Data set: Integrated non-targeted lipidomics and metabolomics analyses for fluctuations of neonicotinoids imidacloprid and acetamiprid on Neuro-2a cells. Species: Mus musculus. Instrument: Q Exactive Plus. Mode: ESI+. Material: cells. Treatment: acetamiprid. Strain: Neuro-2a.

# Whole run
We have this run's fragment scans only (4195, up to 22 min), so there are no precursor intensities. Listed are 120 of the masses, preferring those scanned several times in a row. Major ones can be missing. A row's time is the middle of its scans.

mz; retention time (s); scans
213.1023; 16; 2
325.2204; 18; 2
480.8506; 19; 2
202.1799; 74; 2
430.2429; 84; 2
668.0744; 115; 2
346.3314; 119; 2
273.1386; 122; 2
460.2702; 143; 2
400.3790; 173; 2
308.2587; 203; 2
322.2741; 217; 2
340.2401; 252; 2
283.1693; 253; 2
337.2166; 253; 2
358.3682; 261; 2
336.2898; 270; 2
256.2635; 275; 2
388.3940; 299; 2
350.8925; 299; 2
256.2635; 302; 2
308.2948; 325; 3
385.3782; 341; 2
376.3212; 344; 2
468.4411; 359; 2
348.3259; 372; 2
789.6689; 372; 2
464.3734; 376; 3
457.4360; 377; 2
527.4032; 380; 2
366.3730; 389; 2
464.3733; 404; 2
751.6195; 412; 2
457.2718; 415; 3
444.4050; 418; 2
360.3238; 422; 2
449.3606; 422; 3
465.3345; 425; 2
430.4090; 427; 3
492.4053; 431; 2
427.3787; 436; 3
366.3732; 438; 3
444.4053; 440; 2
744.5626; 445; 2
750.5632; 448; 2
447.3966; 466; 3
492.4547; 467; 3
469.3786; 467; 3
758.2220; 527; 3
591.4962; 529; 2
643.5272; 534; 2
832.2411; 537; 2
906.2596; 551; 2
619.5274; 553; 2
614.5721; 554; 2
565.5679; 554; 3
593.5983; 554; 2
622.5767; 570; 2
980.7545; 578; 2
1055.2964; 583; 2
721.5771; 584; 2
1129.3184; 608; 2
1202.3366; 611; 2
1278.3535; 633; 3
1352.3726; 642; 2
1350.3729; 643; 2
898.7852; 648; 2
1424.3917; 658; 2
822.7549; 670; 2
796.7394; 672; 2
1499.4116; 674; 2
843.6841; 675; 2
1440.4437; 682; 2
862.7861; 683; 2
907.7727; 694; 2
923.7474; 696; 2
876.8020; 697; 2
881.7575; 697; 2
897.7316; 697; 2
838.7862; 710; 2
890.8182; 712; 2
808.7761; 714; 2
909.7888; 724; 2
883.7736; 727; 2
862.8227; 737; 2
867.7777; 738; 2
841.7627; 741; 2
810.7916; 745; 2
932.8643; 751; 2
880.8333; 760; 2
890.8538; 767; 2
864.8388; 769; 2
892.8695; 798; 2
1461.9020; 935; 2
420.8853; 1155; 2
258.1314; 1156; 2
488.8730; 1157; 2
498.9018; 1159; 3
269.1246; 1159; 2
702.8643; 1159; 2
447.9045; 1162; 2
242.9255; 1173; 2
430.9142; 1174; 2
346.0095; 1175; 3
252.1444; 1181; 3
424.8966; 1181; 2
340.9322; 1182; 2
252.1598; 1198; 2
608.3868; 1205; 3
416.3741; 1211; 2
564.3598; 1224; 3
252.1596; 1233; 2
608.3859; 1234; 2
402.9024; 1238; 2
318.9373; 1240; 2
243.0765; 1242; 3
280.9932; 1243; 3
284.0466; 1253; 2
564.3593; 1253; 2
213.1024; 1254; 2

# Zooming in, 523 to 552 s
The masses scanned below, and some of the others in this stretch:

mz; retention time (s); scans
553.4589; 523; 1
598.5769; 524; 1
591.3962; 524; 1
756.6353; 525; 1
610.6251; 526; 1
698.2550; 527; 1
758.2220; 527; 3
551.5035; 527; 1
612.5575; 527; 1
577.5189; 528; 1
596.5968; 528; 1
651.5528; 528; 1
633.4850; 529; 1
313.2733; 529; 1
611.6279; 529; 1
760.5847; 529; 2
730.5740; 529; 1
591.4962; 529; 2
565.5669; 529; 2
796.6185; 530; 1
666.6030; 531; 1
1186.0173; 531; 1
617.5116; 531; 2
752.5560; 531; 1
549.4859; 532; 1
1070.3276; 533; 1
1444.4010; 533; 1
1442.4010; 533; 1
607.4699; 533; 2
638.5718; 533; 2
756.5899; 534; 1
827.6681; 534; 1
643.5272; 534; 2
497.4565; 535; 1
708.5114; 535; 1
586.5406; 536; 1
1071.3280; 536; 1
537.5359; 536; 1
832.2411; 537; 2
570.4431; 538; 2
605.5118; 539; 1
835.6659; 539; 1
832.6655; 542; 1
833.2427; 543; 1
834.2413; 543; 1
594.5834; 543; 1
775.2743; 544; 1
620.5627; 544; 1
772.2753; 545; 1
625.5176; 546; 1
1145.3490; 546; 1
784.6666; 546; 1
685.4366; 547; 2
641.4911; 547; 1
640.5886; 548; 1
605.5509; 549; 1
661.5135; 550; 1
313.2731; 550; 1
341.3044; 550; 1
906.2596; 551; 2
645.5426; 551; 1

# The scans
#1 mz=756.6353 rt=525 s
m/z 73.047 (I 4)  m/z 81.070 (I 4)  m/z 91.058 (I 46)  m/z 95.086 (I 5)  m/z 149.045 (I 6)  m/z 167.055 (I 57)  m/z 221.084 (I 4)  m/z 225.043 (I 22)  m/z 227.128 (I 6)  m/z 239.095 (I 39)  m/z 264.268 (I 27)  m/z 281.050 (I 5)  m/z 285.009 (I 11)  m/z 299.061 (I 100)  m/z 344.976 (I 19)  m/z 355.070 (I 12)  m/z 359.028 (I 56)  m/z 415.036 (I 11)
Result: Likely siloxane background ion.

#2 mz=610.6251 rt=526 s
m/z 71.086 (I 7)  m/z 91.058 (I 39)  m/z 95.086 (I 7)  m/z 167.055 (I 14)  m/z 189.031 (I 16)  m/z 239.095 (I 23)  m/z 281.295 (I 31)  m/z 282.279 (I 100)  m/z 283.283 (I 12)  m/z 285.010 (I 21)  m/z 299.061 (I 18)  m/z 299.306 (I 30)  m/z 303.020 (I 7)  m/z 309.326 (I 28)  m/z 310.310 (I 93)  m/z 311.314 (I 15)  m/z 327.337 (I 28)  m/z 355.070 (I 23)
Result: By mass alone: 95.086 C7H11+, 71.086 C5H11+.

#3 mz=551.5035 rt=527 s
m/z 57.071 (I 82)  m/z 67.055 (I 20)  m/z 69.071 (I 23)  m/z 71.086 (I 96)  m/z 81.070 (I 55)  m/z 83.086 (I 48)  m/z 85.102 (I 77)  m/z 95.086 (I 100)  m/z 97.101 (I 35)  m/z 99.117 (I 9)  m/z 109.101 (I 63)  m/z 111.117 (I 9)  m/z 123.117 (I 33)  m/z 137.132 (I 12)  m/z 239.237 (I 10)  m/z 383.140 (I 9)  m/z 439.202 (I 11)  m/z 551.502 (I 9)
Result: Composition C35H67O4+; not identified further. Likely class: Glycerolipids.
Peak formulas, by exact mass: m/z 551.502 precursor; m/z 239.237 C16H31O+; m/z 137.132 C10H17+; m/z 111.117 C8H15+; m/z 109.101 C8H13+; m/z 99.117 C7H15+; m/z 97.101 C7H13+; m/z 95.086 C7H11+; m/z 85.102 C6H13+; m/z 83.086 C6H11+; m/z 81.070 C6H9+; m/z 71.086 C5H11+; m/z 69.071 C5H9+; m/z 67.055 C5H7+; m/z 57.071 C4H9+

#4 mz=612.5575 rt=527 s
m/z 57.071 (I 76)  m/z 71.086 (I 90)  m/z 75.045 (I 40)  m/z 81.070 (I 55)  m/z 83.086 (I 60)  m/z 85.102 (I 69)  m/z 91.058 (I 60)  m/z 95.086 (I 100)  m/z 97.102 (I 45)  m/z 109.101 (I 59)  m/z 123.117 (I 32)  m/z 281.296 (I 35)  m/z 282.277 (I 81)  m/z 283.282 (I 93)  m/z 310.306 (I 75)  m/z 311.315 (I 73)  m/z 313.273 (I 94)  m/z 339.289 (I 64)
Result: Composition C37H74NO5+; not identified further. Likely class: Glycerolipids. A better scan would help confirm this.
Peak formulas, by exact mass: m/z 339.289 C21H39O3+; m/z 109.101 C8H13+; m/z 97.102 C7H13+; m/z 95.086 C7H11+; m/z 85.102 C6H13+; m/z 83.086 C6H11+; m/z 81.070 C6H9+; m/z 75.045 C3H7O2+; m/z 71.086 C5H11+; m/z 57.071 C4H9+

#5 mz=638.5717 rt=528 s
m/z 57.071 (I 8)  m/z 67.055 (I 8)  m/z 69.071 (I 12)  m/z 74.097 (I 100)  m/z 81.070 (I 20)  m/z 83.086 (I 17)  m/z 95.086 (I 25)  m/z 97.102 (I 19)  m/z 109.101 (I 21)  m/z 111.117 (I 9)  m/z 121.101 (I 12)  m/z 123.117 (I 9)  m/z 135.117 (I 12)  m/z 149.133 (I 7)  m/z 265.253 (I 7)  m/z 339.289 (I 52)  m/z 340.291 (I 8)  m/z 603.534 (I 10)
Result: Composition C39H76NO5+; not identified further. Likely class: Glycerolipids.
Peak formulas, by exact mass: m/z 339.289 C21H39O3+; m/z 265.253 C18H33O+; m/z 149.133 C11H17+; m/z 135.117 C10H15+; m/z 121.101 C9H13+; m/z 111.117 C8H15+; m/z 109.101 C8H13+; m/z 97.102 C7H13+; m/z 95.086 C7H11+; m/z 83.086 C6H11+; m/z 81.070 C6H9+; m/z 69.071 C5H9+; m/z 67.055 C5H7+; m/z 57.071 C4H9+

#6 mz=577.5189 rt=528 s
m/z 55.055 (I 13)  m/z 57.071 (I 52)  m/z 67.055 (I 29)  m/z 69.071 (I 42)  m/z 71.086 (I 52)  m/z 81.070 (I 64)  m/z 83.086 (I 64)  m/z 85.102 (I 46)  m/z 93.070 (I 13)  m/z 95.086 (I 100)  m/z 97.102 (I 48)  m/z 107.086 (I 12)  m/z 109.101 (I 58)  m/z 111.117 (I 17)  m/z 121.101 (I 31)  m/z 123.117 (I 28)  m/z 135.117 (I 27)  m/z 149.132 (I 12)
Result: Composition C37H69O4+; not identified further. Likely class: Glycerolipids.
Peak formulas, by exact mass: m/z 149.132 C11H17+; m/z 135.117 C10H15+; m/z 121.101 C9H13+; m/z 111.117 C8H15+; m/z 109.101 C8H13+; m/z 107.086 C8H11+; m/z 97.102 C7H13+; m/z 95.086 C7H11+; m/z 93.070 C7H9+; m/z 85.102 C6H13+; m/z 83.086 C6H11+; m/z 81.070 C6H9+; m/z 71.086 C5H11+; m/z 69.071 C5H9+; m/z 67.055 C5H7+; m/z 57.071 C4H9+; m/z 55.055 C4H7+

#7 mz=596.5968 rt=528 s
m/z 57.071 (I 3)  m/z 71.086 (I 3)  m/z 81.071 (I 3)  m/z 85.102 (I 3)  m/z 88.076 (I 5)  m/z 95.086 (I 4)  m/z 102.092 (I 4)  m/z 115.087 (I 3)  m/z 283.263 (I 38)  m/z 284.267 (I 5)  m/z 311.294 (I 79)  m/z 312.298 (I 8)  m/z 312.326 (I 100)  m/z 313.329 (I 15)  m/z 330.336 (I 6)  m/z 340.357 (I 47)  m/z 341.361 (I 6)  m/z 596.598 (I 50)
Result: Composition C38H78NO3+; not identified further. Likely class: Fatty Acyls.
Peak formulas, by exact mass: m/z 596.598 precursor; m/z 340.357 C22H46NO+; m/z 312.326 C20H42NO+; m/z 311.294 C20H39O2+; m/z 283.263 C18H35O2+

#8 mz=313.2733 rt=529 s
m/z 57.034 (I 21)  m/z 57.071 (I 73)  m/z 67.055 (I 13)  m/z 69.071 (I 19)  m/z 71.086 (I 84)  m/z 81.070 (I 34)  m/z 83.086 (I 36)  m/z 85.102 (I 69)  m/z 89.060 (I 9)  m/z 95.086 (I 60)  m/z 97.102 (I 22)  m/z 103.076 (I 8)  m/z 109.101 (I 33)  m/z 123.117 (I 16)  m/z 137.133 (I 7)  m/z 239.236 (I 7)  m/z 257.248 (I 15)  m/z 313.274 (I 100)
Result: A weak lead: MG 16:0, C19H38O4, [M+H-H2O]+.
Peak formulas, by exact mass: m/z 313.274 precursor; m/z 257.248 C16H33O2+ (C3H4O lost); m/z 137.133 C10H17+; m/z 109.101 C8H13+; m/z 103.076 C5H11O2+; m/z 97.102 C7H13+; m/z 95.086 C7H11+; m/z 85.102 C6H13+; m/z 83.086 C6H11+; m/z 81.070 C6H9+; m/z 71.086 C5H11+; m/z 69.071 C5H9+; m/z 67.055 C5H7+; m/z 57.071 C4H9+; m/z 57.034 C3H5O+

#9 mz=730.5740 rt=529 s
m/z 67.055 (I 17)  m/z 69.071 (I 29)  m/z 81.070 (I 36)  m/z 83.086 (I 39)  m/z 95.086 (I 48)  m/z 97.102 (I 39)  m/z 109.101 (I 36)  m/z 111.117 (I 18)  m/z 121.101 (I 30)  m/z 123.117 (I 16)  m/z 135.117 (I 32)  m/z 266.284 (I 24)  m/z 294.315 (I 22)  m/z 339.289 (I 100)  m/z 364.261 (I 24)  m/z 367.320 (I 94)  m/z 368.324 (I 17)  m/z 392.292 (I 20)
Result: Composition C41H81NO7P+; not identified further. Likely class: Glycerophospholipids.
Peak formulas, by exact mass: m/z 392.292 C20H43NO4P+; m/z 364.261 C22H36O4+•; m/z 135.117 C10H15+; m/z 121.101 C9H13+; m/z 111.117 C8H15+; m/z 109.101 C8H13+; m/z 97.102 C7H13+; m/z 95.086 C7H11+; m/z 83.086 C6H11+; m/z 81.070 C6H9+; m/z 69.071 C5H9+; m/z 67.055 C5H7+

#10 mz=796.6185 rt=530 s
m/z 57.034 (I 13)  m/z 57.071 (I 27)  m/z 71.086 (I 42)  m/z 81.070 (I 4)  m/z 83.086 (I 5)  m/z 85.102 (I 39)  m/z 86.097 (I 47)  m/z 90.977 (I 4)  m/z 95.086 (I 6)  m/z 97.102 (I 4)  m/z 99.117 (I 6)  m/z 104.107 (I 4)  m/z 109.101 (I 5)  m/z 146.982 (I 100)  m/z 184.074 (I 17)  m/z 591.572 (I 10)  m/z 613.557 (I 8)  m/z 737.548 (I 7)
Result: By mass alone: 99.117 C7H15+, 95.086 C7H11+, 86.097 C5H12N+, 85.102 C6H13+, 83.086 C6H11+, 71.086 C5H11+.

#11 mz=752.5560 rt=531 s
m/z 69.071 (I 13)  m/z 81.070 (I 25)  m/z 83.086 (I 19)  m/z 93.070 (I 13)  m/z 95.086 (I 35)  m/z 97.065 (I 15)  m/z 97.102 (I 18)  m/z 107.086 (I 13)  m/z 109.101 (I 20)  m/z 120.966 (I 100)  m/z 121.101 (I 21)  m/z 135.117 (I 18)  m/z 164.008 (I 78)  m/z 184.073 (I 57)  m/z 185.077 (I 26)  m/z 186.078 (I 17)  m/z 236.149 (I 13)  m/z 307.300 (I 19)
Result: Best ion formula, uncertain: C41H80NNaO7P+. Likely class: Glycerophospholipids.
Peak formulas, by exact mass: m/z 307.300 C21H39O+; m/z 164.008 C2H8NNaO4P+; m/z 135.117 C10H15+; m/z 121.101 C9H13+; m/z 109.101 C8H13+; m/z 107.086 C8H11+; m/z 97.102 C7H13+; m/z 97.065 C6H9O+; m/z 95.086 C7H11+; m/z 93.070 C7H9+; m/z 83.086 C6H11+; m/z 81.070 C6H9+; m/z 69.071 C5H9+

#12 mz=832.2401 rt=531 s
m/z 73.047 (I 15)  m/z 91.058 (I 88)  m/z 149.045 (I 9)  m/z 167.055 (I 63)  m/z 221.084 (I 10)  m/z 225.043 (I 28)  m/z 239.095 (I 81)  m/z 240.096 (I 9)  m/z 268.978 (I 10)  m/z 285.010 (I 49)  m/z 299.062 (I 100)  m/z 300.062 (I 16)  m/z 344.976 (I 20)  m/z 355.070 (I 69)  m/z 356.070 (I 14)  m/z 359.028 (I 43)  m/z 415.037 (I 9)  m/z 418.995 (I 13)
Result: Likely siloxane background ion.

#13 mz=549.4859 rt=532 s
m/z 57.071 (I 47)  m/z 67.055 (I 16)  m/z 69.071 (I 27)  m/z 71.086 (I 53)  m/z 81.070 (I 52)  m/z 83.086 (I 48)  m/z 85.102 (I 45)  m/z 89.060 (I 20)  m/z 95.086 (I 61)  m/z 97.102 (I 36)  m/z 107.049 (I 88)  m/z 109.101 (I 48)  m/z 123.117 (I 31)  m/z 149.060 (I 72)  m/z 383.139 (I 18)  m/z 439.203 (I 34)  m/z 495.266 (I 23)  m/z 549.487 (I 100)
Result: By mass alone: 109.101 C8H13+, 107.049 C7H7O+, 97.102 C7H13+, 95.086 C7H11+, 89.060 C4H9O2+, 85.102 C6H13+, 83.086 C6H11+, 81.070 C6H9+, 71.086 C5H11+, 69.071 C5H9+, 67.055 C5H7+. Commonly read as 89.060 (polyethylene glycol unit), though other structures fit.

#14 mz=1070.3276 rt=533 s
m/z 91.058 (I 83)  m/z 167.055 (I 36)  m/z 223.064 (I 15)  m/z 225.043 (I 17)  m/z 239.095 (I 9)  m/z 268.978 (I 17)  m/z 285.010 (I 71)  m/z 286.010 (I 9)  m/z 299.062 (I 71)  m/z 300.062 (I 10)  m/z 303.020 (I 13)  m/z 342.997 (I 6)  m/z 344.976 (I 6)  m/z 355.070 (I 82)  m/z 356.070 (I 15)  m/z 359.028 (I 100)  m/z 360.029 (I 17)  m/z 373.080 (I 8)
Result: Likely siloxane background ion.

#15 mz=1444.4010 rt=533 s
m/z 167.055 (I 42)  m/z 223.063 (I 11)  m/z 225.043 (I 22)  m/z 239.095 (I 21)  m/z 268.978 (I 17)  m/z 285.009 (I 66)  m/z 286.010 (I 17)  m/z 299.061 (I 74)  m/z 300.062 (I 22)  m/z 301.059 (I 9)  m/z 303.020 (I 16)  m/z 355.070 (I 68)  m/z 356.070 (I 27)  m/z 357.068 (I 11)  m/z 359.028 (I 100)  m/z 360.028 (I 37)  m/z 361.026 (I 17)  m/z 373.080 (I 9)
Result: Likely siloxane background ion.

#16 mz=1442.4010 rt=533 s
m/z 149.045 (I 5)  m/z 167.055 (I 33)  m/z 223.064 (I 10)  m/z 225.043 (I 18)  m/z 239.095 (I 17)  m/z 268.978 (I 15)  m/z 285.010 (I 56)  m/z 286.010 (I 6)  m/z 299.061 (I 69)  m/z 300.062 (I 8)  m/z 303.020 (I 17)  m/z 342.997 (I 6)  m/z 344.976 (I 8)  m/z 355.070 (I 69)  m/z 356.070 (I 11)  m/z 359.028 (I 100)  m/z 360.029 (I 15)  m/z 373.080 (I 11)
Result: Likely siloxane background ion.

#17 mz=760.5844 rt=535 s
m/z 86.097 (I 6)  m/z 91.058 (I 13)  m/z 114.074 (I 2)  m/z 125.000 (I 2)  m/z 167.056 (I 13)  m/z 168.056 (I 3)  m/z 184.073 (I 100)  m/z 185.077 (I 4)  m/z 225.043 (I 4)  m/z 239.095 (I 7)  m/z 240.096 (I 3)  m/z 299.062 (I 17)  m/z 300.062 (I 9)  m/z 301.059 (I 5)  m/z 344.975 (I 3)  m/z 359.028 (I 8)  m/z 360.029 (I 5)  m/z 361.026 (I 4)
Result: phosphatidylcholine; PC 34:1; C42H82NO8P; [M+H]+. Only the total of carbons and double bonds is known.
Peak formulas, by exact mass: m/z 184.073 C5H15NO4P+; m/z 86.097 C5H12N+

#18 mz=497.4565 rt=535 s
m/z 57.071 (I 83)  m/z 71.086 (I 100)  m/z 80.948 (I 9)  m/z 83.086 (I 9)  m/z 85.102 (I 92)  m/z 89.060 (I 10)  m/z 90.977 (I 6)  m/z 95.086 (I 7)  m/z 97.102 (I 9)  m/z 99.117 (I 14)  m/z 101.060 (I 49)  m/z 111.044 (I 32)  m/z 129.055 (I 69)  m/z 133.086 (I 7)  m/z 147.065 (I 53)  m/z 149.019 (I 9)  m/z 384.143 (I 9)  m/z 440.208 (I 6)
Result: By mass alone: 133.086 C6H13O3+, 129.055 C6H9O3+, 111.044 C6H7O2+, 101.060 C5H9O2+, 99.117 C7H15+, 97.102 C7H13+, 95.086 C7H11+, 89.060 C4H9O2+, 85.102 C6H13+, 83.086 C6H11+, 71.086 C5H11+.

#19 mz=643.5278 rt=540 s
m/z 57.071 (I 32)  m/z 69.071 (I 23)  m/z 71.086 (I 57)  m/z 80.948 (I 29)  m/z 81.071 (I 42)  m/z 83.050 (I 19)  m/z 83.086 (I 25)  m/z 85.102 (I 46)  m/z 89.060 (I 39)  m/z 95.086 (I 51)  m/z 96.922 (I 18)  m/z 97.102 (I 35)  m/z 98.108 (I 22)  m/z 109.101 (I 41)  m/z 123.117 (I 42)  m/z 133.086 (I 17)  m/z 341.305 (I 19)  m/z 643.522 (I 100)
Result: By mass alone: 133.086 C6H13O3+, 109.101 C8H13+, 97.102 C7H13+, 95.086 C7H11+, 89.060 C4H9O2+, 85.102 C6H13+, 83.086 C6H11+, 83.050 C5H7O+, 81.071 C6H9+, 71.086 C5H11+, 69.071 C5H9+, 57.071 C4H9+. Commonly read as 133.086 (polyethylene glycol unit), 89.060 (polyethylene glycol unit), though other structures fit.

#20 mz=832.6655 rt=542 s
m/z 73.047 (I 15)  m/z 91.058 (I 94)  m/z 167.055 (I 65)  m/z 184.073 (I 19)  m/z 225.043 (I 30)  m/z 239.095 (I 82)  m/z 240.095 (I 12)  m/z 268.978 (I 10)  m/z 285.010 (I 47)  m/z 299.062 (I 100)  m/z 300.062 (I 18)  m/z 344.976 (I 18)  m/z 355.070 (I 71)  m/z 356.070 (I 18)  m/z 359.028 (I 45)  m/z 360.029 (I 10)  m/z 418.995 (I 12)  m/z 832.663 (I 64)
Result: Likely siloxane background ion.

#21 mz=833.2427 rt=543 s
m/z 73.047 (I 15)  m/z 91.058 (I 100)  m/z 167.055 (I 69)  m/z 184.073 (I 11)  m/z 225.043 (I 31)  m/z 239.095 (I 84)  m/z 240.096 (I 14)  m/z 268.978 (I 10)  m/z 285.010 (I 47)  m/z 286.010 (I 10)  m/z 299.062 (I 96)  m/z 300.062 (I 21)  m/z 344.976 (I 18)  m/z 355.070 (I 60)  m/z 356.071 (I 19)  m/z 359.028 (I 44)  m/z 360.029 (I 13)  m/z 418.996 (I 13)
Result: Likely siloxane background ion.

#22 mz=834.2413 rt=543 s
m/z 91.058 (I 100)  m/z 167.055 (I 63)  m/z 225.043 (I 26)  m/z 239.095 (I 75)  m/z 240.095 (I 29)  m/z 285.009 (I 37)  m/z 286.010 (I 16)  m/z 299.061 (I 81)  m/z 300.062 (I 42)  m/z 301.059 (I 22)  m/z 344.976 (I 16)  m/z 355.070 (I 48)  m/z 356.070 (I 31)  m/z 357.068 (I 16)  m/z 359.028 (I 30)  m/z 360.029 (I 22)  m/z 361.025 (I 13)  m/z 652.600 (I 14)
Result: Likely siloxane background ion.

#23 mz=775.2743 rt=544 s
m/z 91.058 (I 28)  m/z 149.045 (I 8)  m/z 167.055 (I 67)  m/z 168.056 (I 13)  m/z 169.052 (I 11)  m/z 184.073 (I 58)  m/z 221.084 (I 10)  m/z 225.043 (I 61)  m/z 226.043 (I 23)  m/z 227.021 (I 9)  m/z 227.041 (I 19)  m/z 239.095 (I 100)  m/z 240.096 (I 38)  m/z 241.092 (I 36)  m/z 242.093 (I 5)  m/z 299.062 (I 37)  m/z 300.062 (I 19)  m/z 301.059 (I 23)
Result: By mass alone: 168.056 C10H6N3+, 149.045 C5H9O5+.

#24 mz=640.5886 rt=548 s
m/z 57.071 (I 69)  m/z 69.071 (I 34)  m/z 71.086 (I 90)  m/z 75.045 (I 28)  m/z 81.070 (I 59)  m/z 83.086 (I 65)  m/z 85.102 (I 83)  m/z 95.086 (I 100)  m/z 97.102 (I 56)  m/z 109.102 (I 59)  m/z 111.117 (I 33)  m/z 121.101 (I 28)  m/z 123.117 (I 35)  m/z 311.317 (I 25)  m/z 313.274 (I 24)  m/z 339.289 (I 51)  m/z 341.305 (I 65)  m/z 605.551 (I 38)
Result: Best ion formula, uncertain: C39H78NO5+.
Peak formulas, by exact mass: m/z 605.551 C39H73O4+ (H2O + NH3 lost); m/z 341.305 C21H41O3+; m/z 313.274 C19H37O3+; m/z 121.101 C9H13+; m/z 111.117 C8H15+; m/z 109.102 C8H13+; m/z 97.102 C7H13+; m/z 95.086 C7H11+; m/z 85.102 C6H13+; m/z 83.086 C6H11+; m/z 81.070 C6H9+; m/z 75.045 C3H7O2+; m/z 71.086 C5H11+; m/z 69.071 C5H9+; m/z 57.071 C4H9+

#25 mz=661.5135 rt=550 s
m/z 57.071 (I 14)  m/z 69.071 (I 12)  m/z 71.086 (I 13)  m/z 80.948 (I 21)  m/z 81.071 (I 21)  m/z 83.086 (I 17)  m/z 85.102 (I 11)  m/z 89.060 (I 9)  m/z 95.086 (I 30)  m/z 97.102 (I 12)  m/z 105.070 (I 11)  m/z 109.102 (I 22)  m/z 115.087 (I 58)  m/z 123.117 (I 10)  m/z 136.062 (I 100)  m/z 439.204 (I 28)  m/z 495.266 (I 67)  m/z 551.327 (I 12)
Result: By mass alone: 136.062 C5H6N5+, 115.087 C5H11N2O+, 109.102 C8H13+, 105.070 C8H9+, 97.102 C7H13+, 95.086 C7H11+, 89.060 C4H9O2+, 85.102 C6H13+, 83.086 C6H11+, 81.071 C6H9+, 69.071 C5H9+. Commonly read as 136.062 (protonated adenine), though other structures fit.

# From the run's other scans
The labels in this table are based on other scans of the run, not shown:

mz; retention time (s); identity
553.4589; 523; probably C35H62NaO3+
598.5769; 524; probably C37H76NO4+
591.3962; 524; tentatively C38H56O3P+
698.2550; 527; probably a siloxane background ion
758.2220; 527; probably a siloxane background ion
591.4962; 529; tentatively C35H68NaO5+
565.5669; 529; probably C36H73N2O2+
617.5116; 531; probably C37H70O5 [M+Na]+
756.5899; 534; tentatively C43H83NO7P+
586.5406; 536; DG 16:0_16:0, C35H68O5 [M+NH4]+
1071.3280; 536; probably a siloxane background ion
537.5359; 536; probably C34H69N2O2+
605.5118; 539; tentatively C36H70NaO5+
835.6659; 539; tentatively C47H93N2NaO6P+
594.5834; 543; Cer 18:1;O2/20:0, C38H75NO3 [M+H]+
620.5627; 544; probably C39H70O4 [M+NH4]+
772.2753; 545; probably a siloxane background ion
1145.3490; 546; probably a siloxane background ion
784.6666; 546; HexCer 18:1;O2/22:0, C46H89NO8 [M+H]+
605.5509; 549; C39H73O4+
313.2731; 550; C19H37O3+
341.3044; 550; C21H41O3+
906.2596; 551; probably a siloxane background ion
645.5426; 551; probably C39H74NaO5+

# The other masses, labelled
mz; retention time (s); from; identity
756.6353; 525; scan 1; probably a siloxane background ion
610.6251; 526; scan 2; unknown
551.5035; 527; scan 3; C35H67O4+
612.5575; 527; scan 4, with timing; probably [M+NH4]+ of the molecule that gives 617.5116 (C37H70O5)
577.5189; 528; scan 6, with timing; probably [M+H-H2O]+ of the molecule that gives 617.5116 (C37H70O5)
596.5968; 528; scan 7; C38H78NO3+
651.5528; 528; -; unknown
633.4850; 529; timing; probably [M+K]+ of the molecule that gives 617.5116 (C37H70O5)
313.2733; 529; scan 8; tentatively MG 16:0, C19H38O4 [M+H-H2O]+
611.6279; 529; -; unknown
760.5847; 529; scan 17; PC 34:1, C42H82NO8P [M+H]+
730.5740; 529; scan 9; C41H81NO7P+
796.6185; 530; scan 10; unknown
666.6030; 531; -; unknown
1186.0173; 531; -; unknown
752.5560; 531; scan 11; tentatively C41H80NNaO7P+
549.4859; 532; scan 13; unknown
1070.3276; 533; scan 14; probably a siloxane background ion
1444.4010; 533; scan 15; probably a siloxane background ion
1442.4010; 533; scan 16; probably a siloxane background ion
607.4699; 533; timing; probably [M+K]+ of the molecule that gives 586.5406 (DG 16:0_16:0)
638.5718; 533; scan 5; C39H76NO5+
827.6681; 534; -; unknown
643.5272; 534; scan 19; unknown
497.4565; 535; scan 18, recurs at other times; unknown (perhaps background, or a peak's tail)
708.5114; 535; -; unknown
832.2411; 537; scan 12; probably a siloxane background ion
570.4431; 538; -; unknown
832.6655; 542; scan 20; probably a siloxane background ion
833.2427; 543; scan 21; probably a siloxane background ion
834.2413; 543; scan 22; probably a siloxane background ion
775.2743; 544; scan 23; unknown
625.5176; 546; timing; probably [M+Na]+ of the molecule that gives 620.5627 (C39H70O4)
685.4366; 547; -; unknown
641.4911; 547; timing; probably [M+K]+ of the molecule that gives 620.5627 (C39H70O4)
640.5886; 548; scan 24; tentatively C39H78NO5+
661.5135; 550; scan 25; unknown

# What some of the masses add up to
- At 531 s, 4 masses probably come from one molecule, C37H70O5: 617.5116 [M+Na]+, 612.5575 [M+NH4]+, 633.4850 [M+K]+ and 577.5189 [M+H-H2O]+.
- At 536 s, 2 masses probably come from one molecule, DG 16:0_16:0 (C35H68O5): 586.5406 [M+NH4]+ and 607.4699 [M+K]+.
- At 544 s, 3 masses probably come from one molecule, C39H70O4: 620.5627 [M+NH4]+, 625.5176 [M+Na]+ and 641.4911 [M+K]+.